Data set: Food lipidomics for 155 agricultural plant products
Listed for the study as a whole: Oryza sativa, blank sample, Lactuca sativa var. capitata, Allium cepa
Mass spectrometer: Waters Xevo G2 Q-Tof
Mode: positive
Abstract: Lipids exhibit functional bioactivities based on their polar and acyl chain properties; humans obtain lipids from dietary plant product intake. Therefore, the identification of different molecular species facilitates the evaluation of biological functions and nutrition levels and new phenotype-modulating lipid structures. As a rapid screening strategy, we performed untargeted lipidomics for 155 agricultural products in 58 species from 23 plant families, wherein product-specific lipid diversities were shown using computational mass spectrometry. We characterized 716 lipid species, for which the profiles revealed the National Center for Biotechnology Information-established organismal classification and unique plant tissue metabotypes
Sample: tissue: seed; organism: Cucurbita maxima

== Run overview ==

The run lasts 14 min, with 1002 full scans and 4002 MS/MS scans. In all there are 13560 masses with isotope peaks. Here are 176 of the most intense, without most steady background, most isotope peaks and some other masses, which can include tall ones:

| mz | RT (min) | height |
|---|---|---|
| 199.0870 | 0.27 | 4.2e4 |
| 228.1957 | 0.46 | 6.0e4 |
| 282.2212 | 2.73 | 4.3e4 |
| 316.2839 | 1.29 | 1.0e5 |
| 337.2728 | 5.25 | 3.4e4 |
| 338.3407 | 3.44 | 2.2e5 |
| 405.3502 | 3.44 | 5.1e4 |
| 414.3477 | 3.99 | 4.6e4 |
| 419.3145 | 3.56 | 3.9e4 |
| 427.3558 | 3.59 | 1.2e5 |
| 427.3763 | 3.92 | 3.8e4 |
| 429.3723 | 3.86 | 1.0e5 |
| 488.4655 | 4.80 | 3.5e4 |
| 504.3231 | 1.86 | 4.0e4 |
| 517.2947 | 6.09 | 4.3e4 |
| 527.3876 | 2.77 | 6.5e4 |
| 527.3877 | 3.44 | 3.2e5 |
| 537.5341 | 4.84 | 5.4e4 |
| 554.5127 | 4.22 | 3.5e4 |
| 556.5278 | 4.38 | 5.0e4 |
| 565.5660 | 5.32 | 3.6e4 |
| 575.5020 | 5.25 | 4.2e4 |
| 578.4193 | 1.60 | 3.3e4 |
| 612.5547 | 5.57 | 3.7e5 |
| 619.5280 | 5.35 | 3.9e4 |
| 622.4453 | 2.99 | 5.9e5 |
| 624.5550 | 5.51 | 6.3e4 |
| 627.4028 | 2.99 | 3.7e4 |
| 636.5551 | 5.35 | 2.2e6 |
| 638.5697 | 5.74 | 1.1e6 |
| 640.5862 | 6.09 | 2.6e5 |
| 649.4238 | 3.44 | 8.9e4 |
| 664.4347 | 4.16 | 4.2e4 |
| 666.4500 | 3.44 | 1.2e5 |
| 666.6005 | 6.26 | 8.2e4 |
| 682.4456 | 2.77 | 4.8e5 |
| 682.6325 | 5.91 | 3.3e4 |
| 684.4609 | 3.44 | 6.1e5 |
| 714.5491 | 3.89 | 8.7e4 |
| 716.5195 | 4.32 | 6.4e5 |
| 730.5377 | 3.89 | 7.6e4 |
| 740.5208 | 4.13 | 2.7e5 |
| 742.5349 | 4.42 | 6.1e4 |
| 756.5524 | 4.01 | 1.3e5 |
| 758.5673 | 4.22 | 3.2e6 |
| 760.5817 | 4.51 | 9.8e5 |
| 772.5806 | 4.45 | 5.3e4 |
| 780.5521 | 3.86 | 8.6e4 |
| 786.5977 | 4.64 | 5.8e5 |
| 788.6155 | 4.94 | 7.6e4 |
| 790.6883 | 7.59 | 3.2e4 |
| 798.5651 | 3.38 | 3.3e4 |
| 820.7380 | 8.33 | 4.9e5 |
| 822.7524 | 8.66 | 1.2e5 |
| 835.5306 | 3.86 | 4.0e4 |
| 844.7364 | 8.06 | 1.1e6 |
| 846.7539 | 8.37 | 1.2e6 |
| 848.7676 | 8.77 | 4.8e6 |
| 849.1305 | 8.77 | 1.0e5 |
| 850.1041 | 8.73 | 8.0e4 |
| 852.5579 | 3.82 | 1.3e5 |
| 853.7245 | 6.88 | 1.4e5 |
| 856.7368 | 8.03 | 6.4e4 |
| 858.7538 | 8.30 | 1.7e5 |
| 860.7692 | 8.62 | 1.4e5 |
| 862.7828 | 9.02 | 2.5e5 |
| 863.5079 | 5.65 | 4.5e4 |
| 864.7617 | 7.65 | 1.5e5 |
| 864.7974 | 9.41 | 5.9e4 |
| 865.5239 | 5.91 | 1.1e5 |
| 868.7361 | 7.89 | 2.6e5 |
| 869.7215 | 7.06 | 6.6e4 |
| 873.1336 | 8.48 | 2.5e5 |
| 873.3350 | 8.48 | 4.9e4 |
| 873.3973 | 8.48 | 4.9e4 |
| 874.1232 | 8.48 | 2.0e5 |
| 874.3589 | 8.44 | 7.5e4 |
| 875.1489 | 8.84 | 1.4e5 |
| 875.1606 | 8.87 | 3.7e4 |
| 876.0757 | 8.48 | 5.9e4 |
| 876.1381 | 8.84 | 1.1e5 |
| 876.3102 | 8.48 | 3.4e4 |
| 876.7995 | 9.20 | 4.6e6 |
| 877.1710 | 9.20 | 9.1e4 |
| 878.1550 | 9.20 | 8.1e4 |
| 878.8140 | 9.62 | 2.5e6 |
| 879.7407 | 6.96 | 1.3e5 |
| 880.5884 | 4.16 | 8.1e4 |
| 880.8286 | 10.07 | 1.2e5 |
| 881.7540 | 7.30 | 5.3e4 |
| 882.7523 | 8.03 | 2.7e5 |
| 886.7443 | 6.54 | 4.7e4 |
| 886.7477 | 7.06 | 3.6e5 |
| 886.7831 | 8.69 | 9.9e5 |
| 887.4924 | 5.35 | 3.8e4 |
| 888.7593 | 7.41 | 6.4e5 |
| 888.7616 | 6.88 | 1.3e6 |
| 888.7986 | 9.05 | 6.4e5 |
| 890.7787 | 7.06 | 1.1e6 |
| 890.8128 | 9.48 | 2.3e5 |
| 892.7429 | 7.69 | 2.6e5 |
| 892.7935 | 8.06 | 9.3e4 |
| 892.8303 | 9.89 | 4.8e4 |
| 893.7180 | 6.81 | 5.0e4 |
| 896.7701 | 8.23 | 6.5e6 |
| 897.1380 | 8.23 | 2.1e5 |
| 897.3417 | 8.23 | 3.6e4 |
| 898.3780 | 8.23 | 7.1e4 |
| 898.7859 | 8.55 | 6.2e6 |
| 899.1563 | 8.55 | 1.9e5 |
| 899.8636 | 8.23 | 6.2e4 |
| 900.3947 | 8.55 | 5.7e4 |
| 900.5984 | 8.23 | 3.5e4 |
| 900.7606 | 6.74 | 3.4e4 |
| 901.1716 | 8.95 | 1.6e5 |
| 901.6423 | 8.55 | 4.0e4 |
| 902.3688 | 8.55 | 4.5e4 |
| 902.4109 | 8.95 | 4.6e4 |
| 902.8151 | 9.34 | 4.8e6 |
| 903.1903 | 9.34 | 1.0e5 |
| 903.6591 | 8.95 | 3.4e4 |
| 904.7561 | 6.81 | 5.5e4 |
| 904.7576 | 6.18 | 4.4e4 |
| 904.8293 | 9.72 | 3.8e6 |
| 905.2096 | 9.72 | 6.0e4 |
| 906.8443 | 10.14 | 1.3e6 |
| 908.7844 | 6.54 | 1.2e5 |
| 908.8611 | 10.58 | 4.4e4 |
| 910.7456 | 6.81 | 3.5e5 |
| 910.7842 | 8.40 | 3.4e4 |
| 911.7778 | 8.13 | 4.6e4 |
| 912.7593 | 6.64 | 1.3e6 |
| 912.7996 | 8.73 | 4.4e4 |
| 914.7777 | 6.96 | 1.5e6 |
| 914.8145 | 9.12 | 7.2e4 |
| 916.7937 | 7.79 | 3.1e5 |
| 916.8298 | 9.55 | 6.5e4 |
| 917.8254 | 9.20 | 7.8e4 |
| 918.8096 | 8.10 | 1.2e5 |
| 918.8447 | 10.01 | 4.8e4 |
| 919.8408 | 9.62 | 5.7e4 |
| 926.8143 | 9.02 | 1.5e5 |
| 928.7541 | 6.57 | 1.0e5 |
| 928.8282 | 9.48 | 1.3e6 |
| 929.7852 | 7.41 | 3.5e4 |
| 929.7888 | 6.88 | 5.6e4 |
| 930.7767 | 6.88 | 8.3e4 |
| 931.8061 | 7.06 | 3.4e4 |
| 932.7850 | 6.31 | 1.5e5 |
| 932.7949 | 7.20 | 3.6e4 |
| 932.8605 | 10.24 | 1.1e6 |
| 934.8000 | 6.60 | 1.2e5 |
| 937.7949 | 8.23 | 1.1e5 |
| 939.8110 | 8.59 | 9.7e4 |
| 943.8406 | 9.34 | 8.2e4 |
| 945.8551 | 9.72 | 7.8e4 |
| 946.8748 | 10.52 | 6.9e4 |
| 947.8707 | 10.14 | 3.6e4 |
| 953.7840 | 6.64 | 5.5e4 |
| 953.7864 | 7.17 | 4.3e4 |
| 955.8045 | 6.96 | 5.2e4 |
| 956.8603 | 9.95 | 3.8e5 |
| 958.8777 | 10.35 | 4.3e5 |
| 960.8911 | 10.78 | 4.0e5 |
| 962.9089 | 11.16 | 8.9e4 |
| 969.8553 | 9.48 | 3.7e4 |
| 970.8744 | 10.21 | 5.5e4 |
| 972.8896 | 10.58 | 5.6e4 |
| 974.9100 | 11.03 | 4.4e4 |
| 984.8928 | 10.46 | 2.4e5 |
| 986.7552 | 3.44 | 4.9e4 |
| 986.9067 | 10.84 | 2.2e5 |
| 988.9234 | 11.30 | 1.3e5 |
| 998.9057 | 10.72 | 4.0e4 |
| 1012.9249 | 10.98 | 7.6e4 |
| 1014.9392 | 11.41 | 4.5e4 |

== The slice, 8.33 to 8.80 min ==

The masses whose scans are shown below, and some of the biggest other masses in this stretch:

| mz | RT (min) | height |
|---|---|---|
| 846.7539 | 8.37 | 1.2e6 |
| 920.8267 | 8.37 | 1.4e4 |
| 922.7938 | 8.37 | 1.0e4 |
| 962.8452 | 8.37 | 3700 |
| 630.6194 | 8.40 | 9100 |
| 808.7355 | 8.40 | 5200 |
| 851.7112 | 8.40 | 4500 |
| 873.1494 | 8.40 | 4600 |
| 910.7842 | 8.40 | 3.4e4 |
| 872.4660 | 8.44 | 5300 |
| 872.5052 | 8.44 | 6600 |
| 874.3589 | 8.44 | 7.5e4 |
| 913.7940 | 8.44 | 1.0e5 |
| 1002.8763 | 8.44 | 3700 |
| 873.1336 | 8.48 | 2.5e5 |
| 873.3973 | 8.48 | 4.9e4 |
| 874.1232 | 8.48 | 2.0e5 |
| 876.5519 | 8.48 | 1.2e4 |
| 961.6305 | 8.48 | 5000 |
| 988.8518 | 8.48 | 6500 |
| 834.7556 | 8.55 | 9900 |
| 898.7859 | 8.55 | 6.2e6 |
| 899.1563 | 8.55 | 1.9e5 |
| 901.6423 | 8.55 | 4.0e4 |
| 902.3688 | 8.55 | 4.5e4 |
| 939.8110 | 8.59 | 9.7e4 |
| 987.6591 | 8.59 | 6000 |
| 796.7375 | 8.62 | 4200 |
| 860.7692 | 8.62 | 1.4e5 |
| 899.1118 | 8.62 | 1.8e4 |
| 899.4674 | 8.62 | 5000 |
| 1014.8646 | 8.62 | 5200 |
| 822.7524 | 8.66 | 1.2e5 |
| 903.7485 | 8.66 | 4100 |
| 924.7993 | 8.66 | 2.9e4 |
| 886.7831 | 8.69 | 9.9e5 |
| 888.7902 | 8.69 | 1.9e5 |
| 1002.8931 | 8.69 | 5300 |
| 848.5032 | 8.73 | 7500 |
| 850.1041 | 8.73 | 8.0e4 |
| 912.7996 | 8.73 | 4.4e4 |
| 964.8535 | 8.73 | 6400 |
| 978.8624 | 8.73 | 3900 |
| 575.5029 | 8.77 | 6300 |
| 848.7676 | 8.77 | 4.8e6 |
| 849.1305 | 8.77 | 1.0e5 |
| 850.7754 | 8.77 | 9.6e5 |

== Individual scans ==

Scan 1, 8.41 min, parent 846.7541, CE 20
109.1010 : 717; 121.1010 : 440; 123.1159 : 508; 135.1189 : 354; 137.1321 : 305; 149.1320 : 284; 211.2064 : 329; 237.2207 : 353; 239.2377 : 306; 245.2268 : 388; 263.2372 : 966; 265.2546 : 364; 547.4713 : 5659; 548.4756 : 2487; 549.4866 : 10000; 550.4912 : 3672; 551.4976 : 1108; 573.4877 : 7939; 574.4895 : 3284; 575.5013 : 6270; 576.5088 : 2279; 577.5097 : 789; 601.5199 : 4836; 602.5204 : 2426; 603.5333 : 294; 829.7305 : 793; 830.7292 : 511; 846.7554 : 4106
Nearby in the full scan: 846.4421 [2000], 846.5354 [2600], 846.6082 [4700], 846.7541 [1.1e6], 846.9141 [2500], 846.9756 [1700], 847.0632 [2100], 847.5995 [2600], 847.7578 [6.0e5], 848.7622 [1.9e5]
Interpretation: triacylglycerol; TG 50:3; C53H96O6; [M+NH4]+. Only the total of carbons and double bonds is known.
Peaks:
  846.7554 precursor
  830.7292 C52H96NO6+ loss of CH4
  829.7305 C53H97O6+ loss of NH3
  601.5199 C39H69O4+
  576.5088 C37H68O4+•
  575.5013 C37H67O4+
  573.4877 C37H65O4+
  549.4866 C35H65O4+
  547.4713 C35H63O4+
  263.2372 C18H31O+
  123.1159 C9H15+
  121.1010 C9H13+
  109.1010 C8H13+

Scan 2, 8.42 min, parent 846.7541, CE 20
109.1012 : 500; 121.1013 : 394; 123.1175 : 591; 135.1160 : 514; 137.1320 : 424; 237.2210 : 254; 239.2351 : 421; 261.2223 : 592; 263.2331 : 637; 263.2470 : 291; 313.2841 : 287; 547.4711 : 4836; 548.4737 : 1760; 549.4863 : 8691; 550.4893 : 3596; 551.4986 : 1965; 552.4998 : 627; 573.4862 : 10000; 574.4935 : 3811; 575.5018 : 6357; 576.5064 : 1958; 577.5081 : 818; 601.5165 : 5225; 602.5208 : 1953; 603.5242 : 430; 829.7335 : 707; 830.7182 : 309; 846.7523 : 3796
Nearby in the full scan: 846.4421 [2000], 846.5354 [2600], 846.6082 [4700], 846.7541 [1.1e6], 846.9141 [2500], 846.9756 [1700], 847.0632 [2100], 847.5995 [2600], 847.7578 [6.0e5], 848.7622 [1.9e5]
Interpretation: [M+NH4]+ of TG 50:3, C53H96O6 (rule-based lipid annotation).
Peaks:
  846.7523 precursor
  829.7335 C53H97O6+ loss of NH3
  601.5165 C39H69O4+
  575.5018 C37H67O4+
  574.4935 C37H66O4+•
  573.4862 C37H65O4+
  549.4863 C35H65O4+
  547.4711 C35H63O4+
  261.2223 C18H29O+
  137.1320 C10H17+
  135.1160 C10H15+
  123.1175 C9H15+
  109.1012 C8H13+

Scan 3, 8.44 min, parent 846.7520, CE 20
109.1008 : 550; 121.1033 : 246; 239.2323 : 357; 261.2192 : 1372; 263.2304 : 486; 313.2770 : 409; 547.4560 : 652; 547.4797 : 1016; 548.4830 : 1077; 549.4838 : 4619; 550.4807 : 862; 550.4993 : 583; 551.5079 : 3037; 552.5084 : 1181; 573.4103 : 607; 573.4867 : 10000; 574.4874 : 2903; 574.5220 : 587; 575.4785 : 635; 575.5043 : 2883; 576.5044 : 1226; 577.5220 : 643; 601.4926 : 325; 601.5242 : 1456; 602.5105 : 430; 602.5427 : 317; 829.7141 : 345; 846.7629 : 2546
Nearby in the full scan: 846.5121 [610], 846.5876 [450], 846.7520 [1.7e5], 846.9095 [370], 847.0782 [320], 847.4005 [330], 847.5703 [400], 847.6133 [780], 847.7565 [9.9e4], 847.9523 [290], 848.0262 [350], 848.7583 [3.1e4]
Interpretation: The ion is C53H100NO6+. (p = 0.99).
Peaks:
  846.7629 precursor
  602.5105 C38H68NO4+
  577.5220 C37H69O4+
  575.5043 C37H67O4+
  574.5220 C37H68NO3+
  573.4867 C37H65O4+
  550.4807 C34H64NO4+
  549.4838 C35H65O4+
  548.4830 C35H64O4+•
  109.1008 C8H13+

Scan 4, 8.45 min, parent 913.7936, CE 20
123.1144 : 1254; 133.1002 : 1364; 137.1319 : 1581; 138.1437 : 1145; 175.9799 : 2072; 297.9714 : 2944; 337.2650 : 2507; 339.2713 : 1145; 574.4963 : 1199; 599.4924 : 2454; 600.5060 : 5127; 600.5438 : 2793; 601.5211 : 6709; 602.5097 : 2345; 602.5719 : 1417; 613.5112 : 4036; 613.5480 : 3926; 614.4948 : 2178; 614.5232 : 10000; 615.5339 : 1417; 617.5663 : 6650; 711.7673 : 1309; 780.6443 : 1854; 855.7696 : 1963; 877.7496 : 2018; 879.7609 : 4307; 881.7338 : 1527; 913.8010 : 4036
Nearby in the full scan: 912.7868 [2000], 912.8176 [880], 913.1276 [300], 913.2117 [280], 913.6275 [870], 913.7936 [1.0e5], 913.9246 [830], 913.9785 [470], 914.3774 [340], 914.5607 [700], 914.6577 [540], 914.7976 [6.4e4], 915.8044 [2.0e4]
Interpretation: Best ion formula, uncertain: C57H105N2O6+. This ion alone may not settle the call. (p = 0.58).
Peaks:
  913.8010 precursor
  879.7609 C56H99N2O5+
  877.7496 C57H99NO5+•
  855.7696 C55H101NO5+•
  617.5663 C39H73N2O3+
  614.4948 C39H66O5+•
  613.5480 C36H73N2O5+
  613.5112 C35H69N2O6+
  602.5719 C36H76NO5+
  602.5097 C38H68NO4+
  601.5211 C39H69O4+
  599.4924 C38H65NO4+•
  574.4963 C37H66O4+•
  337.2650 C23H33N2+
  137.1319 C10H17+
  133.1002 C10H13+

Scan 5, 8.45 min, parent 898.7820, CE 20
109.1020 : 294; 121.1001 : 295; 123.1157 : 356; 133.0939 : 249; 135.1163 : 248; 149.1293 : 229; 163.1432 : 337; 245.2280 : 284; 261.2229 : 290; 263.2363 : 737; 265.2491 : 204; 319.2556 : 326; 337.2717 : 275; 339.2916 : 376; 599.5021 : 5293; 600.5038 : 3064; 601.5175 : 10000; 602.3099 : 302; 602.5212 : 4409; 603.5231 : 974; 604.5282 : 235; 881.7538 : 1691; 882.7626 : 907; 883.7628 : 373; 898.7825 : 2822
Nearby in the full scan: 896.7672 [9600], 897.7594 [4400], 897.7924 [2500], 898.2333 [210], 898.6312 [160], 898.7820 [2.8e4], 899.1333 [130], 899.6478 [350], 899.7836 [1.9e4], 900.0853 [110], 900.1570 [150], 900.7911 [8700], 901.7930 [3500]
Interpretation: Level 3: TG 54:5 | C57H100O6 | [M+NH4]+.
Peaks:
  898.7825 precursor
  881.7538 C57H101O6+ loss of NH3
  601.5175 C39H69O4+
  599.5021 C39H67O4+
  263.2363 C18H31O+

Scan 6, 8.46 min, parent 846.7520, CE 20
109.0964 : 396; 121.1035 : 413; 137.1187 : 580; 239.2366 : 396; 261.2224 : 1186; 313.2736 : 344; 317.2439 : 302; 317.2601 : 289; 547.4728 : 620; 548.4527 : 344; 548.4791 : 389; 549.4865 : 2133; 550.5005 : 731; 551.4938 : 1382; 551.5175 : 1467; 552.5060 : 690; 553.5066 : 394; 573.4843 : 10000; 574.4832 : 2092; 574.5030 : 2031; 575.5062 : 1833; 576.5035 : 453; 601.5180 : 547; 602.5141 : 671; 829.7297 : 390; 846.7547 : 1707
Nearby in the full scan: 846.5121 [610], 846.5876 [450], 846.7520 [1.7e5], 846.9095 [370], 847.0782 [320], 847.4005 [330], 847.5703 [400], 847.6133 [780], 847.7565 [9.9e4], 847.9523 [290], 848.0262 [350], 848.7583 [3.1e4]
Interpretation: The ion is C53H100NO6+. (p = 0.99).
Peaks:
  846.7547 precursor
  602.5141 C38H68NO4+
  601.5180 C39H69O4+
  575.5062 C37H67O4+
  574.5030 C33H68NO6+
  574.4832 C36H64NO4+
  573.4843 C37H65O4+
  549.4865 C35H65O4+
  547.4728 C35H63O4+
  261.2224 C18H29O+

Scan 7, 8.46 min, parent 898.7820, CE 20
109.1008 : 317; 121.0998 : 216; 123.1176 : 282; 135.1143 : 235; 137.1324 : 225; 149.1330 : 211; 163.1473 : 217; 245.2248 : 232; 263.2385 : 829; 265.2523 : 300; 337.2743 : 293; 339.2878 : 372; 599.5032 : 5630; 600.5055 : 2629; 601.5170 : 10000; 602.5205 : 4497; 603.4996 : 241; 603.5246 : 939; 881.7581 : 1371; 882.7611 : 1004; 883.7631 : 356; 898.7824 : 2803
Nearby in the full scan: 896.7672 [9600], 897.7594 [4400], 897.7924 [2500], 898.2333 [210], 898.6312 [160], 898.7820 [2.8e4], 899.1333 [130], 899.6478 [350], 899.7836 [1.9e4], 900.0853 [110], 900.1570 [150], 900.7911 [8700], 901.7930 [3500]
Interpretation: [M+NH4]+ of TG 54:5, C57H100O6 (rule-based lipid annotation).
Peaks:
  898.7824 precursor
  882.7611 C56H100NO6+ loss of CH4
  881.7581 C57H101O6+ loss of NH3
  601.5170 C39H69O4+
  599.5032 C39H67O4+
  263.2385 C18H31O+

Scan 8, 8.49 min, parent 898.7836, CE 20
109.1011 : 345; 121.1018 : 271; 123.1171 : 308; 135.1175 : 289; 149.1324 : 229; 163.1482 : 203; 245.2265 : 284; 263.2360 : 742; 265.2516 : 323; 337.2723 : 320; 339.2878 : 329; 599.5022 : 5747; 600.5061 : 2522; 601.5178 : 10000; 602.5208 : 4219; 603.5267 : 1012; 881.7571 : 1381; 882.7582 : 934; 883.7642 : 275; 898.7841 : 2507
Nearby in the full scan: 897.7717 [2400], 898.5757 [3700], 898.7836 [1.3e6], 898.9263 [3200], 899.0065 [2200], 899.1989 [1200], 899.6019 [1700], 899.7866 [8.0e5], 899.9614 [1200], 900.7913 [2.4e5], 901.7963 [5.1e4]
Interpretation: triacylglycerol; TG 54:5; C57H100O6; [M+NH4]+. Sum composition; the individual chains are not resolved.
Peaks:
  898.7841 precursor
  882.7582 C56H100NO6+ loss of CH4
  881.7571 C57H101O6+ loss of NH3
  601.5178 C39H69O4+
  599.5022 C39H67O4+
  263.2360 C18H31O+

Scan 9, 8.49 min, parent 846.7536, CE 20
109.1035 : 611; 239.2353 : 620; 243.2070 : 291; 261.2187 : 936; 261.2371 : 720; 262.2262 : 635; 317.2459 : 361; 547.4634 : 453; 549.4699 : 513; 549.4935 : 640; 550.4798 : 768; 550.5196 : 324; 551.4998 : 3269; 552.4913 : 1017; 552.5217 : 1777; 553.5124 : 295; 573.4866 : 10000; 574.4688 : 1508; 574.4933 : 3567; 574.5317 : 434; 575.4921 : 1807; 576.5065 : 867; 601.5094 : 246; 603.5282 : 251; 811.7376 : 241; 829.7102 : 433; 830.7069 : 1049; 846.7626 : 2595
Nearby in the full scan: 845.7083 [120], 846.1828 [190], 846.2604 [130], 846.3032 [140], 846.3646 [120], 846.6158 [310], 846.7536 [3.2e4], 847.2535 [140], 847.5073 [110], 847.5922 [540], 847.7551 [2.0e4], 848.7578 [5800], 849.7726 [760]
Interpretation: [M+NH4]+ of TG 50:3, C53H96O6 (rule-based lipid annotation).
Peaks:
  846.7626 precursor
  575.4921 C36H65NO4+•
  574.4933 C37H66O4+•
  573.4866 C37H65O4+
  551.4998 C35H67O4+
  550.4798 C34H64NO4+
  239.2353 C16H31O+

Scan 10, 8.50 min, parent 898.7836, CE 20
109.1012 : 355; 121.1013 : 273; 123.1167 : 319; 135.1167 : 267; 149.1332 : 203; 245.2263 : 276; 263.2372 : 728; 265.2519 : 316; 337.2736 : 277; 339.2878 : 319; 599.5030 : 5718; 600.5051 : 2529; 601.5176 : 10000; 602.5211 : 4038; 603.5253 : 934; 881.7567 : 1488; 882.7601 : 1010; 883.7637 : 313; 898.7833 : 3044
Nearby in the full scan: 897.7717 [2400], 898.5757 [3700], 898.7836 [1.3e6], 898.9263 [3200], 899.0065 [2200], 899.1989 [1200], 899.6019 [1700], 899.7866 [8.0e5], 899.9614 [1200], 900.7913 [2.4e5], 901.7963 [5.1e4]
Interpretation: [M+NH4]+ of TG 54:5, C57H100O6 (rule-based lipid annotation).
Peaks:
  898.7833 precursor
  882.7601 C56H100NO6+ loss of CH4
  881.7567 C57H101O6+ loss of NH3
  601.5176 C39H69O4+
  599.5030 C39H67O4+
  263.2372 C18H31O+

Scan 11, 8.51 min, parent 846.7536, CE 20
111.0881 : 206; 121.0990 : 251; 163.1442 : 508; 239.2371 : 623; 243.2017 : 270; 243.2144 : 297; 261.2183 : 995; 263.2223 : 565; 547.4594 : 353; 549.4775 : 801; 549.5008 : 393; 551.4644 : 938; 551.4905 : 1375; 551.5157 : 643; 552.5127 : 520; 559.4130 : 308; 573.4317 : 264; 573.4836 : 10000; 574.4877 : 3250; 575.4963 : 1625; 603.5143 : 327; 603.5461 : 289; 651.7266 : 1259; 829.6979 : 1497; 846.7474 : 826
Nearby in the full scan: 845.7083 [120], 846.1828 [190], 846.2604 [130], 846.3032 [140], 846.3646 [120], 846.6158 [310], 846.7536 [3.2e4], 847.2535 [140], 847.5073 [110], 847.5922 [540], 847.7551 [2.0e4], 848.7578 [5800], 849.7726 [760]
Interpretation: C53H100NO6+; most likely C53H96O6 as [M+NH4]+. No structure assigned. (p = 0.98).
Peaks:
  846.7474 precursor
  573.4836 C37H65O4+
  551.4644 C34H63O5+
  263.2223 C14H31O4+
  239.2371 C16H31O+

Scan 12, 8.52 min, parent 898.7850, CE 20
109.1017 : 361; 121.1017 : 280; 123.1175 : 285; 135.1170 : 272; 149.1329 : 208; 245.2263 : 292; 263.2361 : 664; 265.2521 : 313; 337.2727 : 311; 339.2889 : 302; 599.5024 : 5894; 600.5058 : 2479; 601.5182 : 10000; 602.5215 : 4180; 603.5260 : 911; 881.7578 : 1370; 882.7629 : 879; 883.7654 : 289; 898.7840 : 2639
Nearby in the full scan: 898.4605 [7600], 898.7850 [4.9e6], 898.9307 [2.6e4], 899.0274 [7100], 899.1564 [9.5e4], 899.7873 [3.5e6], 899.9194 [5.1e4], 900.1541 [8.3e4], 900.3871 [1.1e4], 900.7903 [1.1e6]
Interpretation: [M+NH4]+ of TG 54:5, C57H100O6 (rule-based lipid annotation).
Peaks:
  898.7840 precursor
  881.7578 C57H101O6+ loss of NH3
  601.5182 C39H69O4+
  599.5024 C39H67O4+
  263.2361 C18H31O+

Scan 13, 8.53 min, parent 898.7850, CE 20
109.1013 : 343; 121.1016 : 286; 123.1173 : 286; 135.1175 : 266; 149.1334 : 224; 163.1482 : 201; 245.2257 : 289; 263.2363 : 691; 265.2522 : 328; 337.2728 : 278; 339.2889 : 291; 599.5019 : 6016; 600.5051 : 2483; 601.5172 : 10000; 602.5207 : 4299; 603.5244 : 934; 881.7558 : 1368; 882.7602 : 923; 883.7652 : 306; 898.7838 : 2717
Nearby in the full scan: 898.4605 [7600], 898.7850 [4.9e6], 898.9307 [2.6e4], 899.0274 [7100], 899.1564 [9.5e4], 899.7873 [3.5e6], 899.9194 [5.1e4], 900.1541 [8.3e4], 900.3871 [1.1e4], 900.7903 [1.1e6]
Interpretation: Level 3: TG 54:5 | C57H100O6 | [M+NH4]+.
Peaks:
  898.7838 precursor
  882.7602 C56H100NO6+ loss of CH4
  881.7558 C57H101O6+ loss of NH3
  601.5172 C39H69O4+
  599.5019 C39H67O4+
  263.2363 C18H31O+

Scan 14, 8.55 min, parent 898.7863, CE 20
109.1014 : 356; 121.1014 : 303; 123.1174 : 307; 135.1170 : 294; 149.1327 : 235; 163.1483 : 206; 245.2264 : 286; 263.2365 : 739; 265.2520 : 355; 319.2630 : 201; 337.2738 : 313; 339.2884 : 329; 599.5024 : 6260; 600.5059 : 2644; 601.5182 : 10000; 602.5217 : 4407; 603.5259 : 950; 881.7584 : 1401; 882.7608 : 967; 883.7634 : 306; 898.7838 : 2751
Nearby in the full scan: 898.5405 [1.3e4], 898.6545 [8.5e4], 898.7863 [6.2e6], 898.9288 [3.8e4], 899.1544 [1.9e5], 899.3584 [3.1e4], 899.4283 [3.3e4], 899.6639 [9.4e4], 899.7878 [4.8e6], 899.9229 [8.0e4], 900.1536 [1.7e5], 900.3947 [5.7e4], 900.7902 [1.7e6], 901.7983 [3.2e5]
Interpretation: Level 3: TG 54:5 | C57H100O6 | [M+NH4]+.
Peaks:
  898.7838 precursor
  882.7608 C56H100NO6+ loss of CH4
  881.7584 C57H101O6+ loss of NH3
  601.5182 C39H69O4+
  599.5024 C39H67O4+
  263.2365 C18H31O+

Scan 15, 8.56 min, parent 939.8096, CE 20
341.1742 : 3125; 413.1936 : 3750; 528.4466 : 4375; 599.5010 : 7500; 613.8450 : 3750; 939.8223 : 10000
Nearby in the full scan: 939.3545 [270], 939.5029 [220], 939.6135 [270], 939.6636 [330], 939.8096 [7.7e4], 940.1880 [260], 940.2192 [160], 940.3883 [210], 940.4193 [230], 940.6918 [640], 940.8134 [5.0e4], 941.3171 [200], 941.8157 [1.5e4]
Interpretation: The ion is C59H107N2O6+. This ion alone may not settle the call. (p = 0.95).
Peaks:
  939.8223 precursor
  413.1936 C24H29O6+
  341.1742 C21H25O4+

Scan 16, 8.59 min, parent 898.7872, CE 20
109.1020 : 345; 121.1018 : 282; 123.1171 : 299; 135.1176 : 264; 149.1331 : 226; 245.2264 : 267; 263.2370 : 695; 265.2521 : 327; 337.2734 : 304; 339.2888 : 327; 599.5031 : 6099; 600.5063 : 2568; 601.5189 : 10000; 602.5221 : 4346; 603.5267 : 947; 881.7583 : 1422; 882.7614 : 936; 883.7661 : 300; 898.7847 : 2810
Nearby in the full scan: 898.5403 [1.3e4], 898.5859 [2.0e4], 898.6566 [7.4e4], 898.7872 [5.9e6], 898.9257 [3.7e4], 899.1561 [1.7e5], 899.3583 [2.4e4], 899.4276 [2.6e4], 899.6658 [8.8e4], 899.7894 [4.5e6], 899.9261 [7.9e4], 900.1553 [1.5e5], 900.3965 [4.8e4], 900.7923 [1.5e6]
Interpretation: Level 3: TG 54:5 | C57H100O6 | [M+NH4]+.
Peaks:
  898.7847 precursor
  882.7614 C56H100NO6+ loss of CH4
  881.7583 C57H101O6+ loss of NH3
  601.5189 C39H69O4+
  599.5031 C39H67O4+
  263.2370 C18H31O+

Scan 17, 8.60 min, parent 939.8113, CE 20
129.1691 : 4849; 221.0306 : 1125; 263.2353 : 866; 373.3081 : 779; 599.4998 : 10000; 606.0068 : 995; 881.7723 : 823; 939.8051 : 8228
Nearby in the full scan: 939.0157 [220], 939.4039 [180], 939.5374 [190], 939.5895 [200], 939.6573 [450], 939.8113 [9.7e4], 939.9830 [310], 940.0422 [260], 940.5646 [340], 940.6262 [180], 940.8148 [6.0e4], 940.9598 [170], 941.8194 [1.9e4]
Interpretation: The ion is C59H107N2O6+. This ion alone may not settle the call. (p = 0.98).
Peaks:
  939.8051 precursor
  881.7723 C56H101N2O5+ loss of C3H6O
  263.2353 C18H31O+
  221.0306 C10H7NO5+•

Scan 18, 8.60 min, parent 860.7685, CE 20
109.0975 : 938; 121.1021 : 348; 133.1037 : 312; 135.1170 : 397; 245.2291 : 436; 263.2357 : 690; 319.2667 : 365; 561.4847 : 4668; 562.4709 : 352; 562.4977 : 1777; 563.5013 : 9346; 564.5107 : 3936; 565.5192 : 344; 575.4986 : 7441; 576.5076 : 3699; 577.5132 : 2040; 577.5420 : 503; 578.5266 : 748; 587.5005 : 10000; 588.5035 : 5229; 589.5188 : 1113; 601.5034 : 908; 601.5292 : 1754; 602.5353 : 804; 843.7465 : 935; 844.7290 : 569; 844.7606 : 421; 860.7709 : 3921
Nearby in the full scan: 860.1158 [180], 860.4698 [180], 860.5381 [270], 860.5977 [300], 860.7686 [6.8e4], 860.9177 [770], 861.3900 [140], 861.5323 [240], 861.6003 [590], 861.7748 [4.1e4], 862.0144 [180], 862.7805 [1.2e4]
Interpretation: Level 3: TG 51:3 | C54H98O6 | [M+NH4]+.
Peaks:
  860.7709 precursor
  843.7465 C54H99O6+ loss of NH3
  589.5188 C38H69O4+
  587.5005 C38H67O4+
  576.5076 C37H68O4+•
  563.5013 C36H67O4+
  562.4977 C36H66O4+•
  561.4847 C36H65O4+
  263.2357 C18H31O+

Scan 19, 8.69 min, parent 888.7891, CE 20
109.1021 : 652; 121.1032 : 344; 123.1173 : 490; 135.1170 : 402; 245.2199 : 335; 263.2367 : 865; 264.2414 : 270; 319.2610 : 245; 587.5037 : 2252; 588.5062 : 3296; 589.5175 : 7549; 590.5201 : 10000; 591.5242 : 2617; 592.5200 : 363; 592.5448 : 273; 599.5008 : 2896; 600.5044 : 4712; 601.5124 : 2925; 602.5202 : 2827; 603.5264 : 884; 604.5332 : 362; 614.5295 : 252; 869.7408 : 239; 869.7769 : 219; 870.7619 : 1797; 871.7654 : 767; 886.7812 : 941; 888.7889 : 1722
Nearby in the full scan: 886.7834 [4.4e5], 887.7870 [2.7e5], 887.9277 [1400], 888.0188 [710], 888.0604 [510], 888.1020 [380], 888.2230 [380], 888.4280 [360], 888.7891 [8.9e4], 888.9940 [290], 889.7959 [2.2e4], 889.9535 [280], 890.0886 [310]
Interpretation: The ion is C56H104NO6+. What was isolated is the M+2 isotope of that ion.

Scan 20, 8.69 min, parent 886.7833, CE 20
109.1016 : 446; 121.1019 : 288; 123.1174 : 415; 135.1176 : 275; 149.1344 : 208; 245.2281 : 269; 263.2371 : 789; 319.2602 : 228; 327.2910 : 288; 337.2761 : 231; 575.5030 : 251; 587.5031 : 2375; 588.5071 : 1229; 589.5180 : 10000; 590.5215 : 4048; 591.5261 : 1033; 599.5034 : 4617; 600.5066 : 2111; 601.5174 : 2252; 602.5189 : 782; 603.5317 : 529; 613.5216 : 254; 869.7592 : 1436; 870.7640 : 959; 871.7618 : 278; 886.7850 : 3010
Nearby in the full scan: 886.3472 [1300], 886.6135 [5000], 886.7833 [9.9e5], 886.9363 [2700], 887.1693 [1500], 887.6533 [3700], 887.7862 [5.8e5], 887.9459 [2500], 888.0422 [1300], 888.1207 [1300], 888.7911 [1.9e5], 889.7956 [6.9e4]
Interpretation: triacylglycerol; TG 53:4; C56H100O6; [M+NH4]+. Sum composition; the individual chains are not resolved.
Peaks:
  886.7850 precursor
  869.7592 C56H101O6+ loss of NH3
  603.5317 C39H71O4+
  601.5174 C39H69O4+
  599.5034 C39H67O4+
  589.5180 C38H69O4+
  588.5071 C38H68O4+•
  587.5031 C38H67O4+
  263.2371 C18H31O+
  123.1174 C9H15+
  109.1016 C8H13+

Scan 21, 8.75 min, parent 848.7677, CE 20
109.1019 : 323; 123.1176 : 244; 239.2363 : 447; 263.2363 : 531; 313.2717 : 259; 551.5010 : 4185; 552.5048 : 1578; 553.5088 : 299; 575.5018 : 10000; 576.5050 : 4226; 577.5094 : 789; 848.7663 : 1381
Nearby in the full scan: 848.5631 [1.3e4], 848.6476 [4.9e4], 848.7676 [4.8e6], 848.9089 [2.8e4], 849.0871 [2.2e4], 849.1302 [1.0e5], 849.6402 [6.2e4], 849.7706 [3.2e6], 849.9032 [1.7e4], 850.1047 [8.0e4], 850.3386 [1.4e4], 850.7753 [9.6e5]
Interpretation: triacylglycerol; TG 50:2; C53H98O6; [M+NH4]+. Sum composition; the individual chains are not resolved.
Peaks:
  848.7663 precursor
  575.5018 C37H67O4+
  551.5010 C35H67O4+
  263.2363 C18H31O+
  239.2363 C16H31O+

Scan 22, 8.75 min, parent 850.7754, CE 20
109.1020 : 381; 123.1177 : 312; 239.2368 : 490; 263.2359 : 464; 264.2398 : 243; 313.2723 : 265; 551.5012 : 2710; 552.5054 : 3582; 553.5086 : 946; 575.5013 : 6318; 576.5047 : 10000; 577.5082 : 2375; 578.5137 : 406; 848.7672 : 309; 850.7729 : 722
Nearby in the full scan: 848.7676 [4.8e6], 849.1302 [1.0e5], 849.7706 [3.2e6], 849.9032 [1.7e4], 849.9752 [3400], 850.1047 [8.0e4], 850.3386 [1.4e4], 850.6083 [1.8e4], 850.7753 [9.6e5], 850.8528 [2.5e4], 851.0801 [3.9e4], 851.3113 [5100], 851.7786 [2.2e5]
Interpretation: The ion is C53H102NO6+. What was isolated is the M+2 isotope of that ion.

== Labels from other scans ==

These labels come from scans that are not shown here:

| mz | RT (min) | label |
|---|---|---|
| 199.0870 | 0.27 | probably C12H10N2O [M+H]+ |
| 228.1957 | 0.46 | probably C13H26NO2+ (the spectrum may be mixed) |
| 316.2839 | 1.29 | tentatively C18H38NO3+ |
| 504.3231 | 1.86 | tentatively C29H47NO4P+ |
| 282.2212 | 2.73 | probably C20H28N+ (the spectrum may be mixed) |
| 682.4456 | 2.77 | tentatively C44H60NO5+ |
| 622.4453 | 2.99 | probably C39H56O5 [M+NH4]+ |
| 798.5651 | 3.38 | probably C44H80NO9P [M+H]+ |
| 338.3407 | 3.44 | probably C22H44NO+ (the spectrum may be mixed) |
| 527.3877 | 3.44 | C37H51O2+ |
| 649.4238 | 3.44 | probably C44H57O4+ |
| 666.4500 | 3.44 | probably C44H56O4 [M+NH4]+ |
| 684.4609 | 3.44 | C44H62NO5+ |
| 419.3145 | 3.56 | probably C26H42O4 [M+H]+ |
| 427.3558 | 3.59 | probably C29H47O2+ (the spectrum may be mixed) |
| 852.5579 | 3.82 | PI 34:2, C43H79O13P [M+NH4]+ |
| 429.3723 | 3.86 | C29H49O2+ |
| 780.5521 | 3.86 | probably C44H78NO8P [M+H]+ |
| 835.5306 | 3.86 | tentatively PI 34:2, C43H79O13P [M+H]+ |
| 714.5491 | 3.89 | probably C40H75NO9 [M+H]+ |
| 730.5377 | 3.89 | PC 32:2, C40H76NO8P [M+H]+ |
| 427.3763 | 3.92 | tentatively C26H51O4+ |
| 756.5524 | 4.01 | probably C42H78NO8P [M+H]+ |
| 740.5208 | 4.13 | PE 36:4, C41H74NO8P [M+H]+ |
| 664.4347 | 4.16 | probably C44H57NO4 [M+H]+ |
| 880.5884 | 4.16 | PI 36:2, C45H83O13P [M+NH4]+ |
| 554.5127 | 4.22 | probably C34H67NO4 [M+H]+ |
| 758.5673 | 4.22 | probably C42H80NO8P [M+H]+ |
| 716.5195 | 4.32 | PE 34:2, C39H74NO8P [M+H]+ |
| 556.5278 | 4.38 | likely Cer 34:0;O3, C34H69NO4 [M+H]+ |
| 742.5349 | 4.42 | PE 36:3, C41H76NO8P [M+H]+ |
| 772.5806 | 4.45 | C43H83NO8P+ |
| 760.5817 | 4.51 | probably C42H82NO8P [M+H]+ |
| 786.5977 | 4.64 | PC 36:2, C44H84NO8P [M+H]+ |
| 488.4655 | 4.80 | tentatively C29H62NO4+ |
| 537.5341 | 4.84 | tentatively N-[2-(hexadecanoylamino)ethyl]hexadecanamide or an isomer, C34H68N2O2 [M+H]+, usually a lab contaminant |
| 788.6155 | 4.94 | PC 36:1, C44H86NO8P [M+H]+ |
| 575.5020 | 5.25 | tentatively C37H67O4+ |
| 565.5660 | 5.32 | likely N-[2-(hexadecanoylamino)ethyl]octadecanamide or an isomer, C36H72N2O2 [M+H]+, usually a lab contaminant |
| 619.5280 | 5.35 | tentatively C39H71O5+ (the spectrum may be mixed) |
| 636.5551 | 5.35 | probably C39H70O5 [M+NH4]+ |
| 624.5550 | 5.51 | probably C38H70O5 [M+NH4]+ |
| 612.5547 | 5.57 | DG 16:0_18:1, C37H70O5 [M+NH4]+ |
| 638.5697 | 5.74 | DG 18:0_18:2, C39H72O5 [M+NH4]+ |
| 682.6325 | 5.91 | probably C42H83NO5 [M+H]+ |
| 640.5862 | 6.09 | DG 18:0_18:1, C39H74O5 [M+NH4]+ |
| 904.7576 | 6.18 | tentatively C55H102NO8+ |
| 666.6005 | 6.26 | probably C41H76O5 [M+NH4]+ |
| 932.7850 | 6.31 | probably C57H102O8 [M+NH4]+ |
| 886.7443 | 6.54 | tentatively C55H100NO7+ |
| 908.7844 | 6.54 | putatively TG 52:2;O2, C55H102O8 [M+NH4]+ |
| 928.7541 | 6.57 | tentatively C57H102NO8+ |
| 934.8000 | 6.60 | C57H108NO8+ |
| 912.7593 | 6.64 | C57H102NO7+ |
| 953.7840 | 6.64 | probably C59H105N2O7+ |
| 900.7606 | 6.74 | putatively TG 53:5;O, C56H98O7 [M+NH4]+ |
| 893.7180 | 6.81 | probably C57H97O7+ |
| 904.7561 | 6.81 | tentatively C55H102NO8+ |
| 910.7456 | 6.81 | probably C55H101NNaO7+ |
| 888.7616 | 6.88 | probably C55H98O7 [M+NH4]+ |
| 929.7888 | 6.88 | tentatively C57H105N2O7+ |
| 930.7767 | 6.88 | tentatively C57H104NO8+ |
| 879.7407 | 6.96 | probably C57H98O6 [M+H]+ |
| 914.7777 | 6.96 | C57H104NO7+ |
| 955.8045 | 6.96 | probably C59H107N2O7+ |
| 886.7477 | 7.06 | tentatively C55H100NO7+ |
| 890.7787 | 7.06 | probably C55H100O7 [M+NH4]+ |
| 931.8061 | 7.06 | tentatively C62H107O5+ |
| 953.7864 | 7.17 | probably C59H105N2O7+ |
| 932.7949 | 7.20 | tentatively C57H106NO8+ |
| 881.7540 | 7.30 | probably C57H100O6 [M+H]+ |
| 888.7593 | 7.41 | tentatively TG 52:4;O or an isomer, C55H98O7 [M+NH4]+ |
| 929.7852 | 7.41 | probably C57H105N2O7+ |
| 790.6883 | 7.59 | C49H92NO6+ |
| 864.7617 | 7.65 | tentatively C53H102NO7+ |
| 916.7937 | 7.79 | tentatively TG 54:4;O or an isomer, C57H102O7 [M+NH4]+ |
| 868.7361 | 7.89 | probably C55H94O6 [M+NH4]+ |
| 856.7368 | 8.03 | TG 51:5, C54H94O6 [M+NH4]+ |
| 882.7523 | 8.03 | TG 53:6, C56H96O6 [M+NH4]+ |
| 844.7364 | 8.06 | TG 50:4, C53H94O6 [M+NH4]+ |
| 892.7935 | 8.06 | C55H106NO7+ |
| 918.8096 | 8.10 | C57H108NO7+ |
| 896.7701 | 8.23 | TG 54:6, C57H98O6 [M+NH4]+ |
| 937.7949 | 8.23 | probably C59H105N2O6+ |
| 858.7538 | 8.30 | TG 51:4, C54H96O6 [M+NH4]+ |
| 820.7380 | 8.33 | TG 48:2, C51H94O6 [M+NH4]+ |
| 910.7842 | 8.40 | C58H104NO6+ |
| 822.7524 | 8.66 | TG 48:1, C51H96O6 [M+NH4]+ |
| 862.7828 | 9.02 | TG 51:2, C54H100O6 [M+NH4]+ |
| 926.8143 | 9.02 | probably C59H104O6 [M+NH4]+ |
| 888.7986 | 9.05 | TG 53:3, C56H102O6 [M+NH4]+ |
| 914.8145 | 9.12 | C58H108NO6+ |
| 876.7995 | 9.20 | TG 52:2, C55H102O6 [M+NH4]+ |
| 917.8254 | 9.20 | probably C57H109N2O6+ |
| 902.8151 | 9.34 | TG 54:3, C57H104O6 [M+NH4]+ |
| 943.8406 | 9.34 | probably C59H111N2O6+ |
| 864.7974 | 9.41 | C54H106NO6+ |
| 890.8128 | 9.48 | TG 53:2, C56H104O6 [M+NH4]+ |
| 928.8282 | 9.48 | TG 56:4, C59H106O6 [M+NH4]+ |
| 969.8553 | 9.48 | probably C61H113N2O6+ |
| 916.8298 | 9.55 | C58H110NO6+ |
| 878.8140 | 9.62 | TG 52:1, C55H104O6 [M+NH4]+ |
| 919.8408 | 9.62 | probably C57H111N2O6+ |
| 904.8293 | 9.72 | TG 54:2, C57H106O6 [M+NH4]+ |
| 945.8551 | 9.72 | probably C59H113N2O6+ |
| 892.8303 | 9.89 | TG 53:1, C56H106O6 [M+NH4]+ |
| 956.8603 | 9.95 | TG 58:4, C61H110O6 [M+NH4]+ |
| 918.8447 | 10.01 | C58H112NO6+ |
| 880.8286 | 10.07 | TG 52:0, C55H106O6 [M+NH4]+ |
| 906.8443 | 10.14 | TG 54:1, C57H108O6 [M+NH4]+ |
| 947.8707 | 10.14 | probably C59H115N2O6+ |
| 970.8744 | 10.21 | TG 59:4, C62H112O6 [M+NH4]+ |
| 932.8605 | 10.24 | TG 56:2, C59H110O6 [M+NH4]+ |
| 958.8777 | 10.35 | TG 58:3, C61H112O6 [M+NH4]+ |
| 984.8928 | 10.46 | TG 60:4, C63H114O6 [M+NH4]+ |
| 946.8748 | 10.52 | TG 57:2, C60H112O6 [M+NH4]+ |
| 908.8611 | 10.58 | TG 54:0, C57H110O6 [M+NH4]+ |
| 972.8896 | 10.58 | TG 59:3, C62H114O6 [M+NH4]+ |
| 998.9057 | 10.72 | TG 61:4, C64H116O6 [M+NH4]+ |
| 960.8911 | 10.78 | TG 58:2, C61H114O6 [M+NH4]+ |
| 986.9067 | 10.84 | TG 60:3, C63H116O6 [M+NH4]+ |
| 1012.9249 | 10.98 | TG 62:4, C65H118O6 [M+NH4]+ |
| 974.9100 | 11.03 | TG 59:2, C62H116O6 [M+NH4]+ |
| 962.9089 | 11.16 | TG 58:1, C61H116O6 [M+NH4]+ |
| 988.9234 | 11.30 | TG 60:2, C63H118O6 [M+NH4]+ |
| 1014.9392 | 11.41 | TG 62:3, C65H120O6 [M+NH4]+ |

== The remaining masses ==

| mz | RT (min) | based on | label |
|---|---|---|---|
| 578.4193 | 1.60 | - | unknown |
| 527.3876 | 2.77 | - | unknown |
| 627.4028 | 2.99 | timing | probably [M+Na]+ of the molecule that gives 622.4453 (C39H56O5) |
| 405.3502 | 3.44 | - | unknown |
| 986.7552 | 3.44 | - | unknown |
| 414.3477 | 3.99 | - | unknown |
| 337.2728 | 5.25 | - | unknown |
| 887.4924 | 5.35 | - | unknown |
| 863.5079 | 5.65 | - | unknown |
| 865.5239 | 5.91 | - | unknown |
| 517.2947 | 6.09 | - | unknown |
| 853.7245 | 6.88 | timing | probably [M+H-H2O]+ of the molecule that gives 888.7616 (C55H98O7) |
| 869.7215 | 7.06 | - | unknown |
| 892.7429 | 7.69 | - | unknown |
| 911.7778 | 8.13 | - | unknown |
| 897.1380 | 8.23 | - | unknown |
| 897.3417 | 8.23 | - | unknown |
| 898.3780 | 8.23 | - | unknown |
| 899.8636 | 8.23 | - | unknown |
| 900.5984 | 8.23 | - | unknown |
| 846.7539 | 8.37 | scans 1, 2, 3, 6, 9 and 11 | TG 50:3, C53H96O6 [M+NH4]+ |
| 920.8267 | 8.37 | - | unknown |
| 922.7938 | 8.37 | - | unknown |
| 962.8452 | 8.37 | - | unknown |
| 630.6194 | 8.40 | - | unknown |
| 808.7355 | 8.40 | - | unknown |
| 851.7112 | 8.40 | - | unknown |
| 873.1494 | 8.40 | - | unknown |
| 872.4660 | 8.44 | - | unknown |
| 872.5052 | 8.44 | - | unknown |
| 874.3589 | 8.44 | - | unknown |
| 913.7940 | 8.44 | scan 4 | tentatively C57H105N2O6+ |
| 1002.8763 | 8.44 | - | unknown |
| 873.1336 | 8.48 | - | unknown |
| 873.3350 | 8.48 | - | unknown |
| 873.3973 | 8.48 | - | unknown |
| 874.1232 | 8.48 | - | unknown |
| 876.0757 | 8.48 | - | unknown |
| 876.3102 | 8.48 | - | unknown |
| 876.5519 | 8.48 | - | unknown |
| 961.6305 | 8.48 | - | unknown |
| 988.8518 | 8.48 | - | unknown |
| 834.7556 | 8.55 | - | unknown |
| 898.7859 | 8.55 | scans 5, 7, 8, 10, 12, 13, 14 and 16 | TG 54:5, C57H100O6 [M+NH4]+ |
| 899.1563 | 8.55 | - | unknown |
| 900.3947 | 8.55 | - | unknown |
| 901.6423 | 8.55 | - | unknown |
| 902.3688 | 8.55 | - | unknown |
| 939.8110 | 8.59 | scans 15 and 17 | probably C59H107N2O6+ |
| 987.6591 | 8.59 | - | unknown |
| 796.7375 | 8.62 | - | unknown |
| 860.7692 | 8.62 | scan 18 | TG 51:3, C54H98O6 [M+NH4]+ |
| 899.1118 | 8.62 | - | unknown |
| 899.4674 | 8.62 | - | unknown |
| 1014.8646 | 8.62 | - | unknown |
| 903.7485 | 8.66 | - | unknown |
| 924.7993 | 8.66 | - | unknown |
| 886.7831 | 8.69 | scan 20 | TG 53:4, C56H100O6 [M+NH4]+ |
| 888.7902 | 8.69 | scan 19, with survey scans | probably an isotope peak of 886.7831 |
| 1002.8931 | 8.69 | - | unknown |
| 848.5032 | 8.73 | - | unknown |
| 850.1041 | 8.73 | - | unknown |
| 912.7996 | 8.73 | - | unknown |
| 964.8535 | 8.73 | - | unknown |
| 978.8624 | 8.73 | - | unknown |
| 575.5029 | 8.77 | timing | probably an in-source fragment of the molecule that gives 848.7676 (TG 50:2) |
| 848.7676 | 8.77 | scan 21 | TG 50:2, C53H98O6 [M+NH4]+ |
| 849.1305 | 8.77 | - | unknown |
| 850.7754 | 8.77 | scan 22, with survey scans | probably an isotope peak of 848.7676 |
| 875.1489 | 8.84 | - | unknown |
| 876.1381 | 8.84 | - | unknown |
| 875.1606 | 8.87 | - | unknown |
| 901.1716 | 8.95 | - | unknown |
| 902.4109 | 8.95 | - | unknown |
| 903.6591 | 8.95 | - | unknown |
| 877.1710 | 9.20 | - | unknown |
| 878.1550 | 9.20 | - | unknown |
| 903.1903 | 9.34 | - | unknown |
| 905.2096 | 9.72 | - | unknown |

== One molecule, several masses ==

- At 2.99 min, 2 masses probably come from one molecule, C39H56O5: 622.4453 [M+NH4]+ and 627.4028 [M+Na]+.
- At 6.88 min, 2 masses probably come from one molecule, C55H98O7: 888.7616 [M+NH4]+ and 853.7245 [M+H-H2O]+.
- At 8.77 min, 2 masses probably come from one molecule, TG 50:2 (C53H98O6): 848.7676 [M+NH4]+ and 575.5029 fragment.